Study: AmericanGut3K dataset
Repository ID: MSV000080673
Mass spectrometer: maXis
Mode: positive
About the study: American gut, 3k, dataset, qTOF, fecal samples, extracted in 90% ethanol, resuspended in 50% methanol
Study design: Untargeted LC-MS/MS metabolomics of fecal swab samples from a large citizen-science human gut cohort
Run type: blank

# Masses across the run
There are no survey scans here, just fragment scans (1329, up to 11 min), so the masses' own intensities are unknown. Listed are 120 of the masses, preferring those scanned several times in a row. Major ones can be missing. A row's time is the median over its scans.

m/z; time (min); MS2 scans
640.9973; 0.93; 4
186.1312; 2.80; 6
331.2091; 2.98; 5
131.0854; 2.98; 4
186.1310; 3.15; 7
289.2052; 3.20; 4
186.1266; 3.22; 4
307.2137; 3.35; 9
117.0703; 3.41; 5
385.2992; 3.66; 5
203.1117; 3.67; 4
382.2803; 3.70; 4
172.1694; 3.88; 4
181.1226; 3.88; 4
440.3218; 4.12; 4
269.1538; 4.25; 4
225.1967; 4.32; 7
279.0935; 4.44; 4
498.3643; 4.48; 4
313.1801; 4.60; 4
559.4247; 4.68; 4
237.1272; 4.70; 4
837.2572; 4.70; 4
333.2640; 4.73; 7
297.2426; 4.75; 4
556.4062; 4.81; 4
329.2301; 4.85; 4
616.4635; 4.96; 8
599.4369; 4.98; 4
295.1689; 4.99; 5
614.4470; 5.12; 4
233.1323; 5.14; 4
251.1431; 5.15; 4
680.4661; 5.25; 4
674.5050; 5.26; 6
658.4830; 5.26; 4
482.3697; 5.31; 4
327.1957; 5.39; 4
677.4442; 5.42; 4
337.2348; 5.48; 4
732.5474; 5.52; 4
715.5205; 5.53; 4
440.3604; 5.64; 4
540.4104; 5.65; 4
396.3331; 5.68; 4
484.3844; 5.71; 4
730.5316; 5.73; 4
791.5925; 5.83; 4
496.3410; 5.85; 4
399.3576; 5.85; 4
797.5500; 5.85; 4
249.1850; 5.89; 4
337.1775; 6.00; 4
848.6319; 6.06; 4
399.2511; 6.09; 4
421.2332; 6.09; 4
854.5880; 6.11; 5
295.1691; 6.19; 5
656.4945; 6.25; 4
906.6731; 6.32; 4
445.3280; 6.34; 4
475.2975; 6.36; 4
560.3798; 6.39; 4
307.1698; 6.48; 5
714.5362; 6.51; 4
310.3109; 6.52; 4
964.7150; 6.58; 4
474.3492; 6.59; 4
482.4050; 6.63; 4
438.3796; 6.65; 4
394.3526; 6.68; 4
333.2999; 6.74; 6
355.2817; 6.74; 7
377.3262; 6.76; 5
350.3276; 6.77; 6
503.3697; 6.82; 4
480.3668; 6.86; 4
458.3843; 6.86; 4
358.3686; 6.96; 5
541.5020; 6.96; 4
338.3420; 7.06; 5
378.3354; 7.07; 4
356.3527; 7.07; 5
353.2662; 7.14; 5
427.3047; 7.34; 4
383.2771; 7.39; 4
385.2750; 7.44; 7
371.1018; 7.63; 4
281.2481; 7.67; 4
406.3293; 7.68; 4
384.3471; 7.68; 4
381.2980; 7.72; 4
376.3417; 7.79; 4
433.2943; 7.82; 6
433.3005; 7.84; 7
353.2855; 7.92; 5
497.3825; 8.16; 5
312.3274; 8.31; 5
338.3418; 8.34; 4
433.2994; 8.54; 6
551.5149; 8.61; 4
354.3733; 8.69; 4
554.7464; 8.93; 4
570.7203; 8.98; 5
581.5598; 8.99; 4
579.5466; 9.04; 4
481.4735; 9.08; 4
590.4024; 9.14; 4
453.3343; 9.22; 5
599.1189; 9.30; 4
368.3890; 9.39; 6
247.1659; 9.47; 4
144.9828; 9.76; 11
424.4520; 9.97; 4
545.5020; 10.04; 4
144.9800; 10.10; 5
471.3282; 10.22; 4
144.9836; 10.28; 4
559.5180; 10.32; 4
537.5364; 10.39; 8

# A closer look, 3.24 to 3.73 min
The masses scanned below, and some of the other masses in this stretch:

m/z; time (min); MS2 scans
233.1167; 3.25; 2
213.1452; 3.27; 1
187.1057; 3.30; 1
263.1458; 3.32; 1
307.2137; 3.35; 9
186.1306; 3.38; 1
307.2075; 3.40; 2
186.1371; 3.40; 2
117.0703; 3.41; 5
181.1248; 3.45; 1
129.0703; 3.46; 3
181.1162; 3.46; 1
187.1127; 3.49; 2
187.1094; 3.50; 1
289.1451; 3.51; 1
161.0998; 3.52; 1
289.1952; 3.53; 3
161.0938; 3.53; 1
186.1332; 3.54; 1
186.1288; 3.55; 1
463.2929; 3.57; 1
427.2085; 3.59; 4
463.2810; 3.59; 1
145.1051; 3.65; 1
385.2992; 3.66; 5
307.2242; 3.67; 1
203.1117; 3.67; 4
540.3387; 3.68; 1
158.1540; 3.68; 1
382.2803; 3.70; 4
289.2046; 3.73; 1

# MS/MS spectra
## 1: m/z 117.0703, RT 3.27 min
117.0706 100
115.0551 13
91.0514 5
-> Ion formula probably C9H9+. A better scan would help confirm this.

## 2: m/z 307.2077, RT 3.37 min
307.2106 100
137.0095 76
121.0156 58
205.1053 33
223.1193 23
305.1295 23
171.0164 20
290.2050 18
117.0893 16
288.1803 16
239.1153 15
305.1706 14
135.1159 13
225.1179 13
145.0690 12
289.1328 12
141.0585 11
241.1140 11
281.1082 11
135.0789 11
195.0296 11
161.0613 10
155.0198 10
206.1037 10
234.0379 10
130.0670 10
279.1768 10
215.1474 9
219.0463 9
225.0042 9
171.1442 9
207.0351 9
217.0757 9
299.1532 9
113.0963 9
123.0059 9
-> Precursor loses C2H4 to 279.1768. Fragments with one fitting formula: 135.1159 C10H15+, 113.0963 C7H13O+. Formula: undetermined. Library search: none.

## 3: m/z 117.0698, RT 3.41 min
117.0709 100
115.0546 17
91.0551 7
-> Ion formula C9H9+; adduct and structure open.

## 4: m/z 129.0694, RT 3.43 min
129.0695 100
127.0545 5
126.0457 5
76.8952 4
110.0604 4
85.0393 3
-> Ion formula probably C10H9+. A better scan would help confirm this.

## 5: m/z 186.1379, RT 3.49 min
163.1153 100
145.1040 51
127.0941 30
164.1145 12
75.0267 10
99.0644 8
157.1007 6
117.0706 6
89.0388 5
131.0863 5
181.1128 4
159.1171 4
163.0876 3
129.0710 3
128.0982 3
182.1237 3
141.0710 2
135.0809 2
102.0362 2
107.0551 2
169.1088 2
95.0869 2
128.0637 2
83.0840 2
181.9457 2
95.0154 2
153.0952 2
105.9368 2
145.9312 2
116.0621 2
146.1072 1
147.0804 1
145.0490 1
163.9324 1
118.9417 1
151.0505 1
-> Fragments with one fitting formula: 157.1007 C12H13+. Formula: undetermined. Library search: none.

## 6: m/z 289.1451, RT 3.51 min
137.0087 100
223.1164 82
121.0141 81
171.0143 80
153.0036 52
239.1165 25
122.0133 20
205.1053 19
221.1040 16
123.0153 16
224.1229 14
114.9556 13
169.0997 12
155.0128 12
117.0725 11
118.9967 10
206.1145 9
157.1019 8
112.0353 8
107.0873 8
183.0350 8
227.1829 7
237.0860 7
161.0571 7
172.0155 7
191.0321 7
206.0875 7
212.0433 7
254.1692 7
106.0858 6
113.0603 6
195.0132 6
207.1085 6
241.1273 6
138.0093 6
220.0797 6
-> Fragments with one fitting formula: 113.0603 C6H9O2+. Formula: undetermined. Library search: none.

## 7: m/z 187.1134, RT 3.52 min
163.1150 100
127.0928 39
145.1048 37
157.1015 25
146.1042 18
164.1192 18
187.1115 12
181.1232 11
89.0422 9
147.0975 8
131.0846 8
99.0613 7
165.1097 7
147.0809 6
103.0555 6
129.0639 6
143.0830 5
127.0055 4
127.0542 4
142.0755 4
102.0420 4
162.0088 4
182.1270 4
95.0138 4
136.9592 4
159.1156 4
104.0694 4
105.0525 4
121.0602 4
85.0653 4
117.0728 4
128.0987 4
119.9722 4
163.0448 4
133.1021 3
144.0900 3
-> Precursor loses CH2O to 157.1015, C2H4O2 to 127.0928. Fragments with one fitting formula: 157.1015 C12H13+. Formula: undetermined. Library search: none.

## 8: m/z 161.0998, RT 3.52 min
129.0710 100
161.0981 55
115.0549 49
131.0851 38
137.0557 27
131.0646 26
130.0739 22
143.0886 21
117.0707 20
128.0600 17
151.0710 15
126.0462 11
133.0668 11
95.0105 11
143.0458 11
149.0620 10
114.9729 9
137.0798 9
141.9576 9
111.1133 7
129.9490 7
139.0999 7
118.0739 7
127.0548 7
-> Precursor loses H2O to 143.0886. Formula: undetermined. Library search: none.

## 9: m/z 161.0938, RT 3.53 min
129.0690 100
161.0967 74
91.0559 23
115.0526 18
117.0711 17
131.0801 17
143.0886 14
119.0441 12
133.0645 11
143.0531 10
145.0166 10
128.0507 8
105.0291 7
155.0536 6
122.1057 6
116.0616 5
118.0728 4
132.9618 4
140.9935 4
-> Precursor loses C2H6O to 115.0526. Fragments with one fitting formula: 129.0690 C10H9+. Formula: undetermined. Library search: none.

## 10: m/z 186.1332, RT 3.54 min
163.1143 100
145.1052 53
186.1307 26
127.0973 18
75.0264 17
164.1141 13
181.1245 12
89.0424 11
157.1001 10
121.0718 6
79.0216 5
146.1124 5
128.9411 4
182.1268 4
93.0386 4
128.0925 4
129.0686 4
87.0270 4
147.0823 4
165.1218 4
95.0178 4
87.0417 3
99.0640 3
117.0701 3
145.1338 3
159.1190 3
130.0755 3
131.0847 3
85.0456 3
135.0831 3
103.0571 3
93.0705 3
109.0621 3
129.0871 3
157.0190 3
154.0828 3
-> Fragments with one fitting formula: 127.0973 C5H11N4+. Formula: undetermined. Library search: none.

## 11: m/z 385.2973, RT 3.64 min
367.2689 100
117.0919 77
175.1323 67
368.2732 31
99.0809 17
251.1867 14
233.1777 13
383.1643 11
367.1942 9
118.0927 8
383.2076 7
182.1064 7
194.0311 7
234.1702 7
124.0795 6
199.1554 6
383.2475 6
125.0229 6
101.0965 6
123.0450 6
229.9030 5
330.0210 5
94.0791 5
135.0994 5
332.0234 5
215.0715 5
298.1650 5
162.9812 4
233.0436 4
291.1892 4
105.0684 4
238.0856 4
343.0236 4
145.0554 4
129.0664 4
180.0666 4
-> Fragments with one fitting formula: 101.0965 C6H13O+, 99.0809 C6H11O+. Formula: undetermined. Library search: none.

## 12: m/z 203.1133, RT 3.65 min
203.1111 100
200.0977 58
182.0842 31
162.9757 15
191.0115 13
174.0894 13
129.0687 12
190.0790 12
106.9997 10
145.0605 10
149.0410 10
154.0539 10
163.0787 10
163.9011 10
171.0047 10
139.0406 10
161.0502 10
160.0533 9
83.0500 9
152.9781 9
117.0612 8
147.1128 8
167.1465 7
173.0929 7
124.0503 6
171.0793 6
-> Fragments with one fitting formula: 145.0605 C5H9N2O3+. Formula: undetermined. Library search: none.

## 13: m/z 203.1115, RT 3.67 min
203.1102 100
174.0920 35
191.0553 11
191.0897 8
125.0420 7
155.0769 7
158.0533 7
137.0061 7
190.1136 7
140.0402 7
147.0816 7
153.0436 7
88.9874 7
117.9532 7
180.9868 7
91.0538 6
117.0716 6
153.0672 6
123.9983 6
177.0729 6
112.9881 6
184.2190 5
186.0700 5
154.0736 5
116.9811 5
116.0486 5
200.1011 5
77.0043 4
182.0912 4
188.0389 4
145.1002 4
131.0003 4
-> Precursor loses C2H7N to 158.0533. Formula: undetermined. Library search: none.

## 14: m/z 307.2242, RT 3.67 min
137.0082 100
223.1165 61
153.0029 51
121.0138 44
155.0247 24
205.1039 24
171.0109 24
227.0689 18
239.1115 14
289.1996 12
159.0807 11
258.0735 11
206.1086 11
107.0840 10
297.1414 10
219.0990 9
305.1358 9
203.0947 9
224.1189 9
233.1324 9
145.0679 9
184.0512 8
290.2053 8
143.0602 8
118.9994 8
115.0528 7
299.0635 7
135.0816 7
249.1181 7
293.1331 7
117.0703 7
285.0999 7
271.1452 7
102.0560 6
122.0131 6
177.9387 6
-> Formula: undetermined. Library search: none.

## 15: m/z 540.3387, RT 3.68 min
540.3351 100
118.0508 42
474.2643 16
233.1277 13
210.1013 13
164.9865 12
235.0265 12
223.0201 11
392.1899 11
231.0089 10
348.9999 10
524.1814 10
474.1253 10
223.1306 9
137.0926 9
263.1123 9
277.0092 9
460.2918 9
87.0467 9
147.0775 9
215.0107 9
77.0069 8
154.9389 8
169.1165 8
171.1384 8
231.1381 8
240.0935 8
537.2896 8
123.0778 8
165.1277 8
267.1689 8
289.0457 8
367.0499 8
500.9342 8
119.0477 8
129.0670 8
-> Fragments with one fitting formula: 171.1384 C10H19O2+, 165.1277 C11H17O+. Formula: undetermined. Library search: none.

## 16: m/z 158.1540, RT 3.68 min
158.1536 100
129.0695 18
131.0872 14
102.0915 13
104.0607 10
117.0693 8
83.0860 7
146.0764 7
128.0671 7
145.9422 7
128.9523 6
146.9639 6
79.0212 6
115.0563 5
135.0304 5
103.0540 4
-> Ion formula probably C9H20NO+. The call may need more than this one scan.

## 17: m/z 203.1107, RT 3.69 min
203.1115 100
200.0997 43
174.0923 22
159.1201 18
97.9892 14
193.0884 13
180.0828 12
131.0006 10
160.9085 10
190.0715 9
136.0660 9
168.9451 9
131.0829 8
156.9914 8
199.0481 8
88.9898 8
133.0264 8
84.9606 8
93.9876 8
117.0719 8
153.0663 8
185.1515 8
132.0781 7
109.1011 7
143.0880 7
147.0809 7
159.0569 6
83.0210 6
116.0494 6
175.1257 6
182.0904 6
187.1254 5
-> Precursor loses CO2 to 159.1201. Fragments with one fitting formula: 109.1011 C8H13+. Formula: undetermined. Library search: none.

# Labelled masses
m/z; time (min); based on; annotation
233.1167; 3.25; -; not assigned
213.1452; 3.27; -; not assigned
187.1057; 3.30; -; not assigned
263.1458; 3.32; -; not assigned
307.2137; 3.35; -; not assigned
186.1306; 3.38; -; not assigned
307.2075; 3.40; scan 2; not assigned
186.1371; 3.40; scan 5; not assigned
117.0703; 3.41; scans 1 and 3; tentatively C9H9+
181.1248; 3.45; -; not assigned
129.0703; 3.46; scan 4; tentatively C10H9+
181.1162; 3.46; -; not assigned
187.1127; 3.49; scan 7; not assigned
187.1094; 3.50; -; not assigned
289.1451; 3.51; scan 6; not assigned
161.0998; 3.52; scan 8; not assigned
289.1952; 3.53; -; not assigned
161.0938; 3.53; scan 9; not assigned
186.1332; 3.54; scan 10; not assigned
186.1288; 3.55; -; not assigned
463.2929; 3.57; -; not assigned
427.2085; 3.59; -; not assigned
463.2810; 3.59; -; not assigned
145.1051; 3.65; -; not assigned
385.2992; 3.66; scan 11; not assigned
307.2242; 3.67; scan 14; not assigned
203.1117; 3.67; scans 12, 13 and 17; not assigned
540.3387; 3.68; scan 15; not assigned
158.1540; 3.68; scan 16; tentatively C9H20NO+
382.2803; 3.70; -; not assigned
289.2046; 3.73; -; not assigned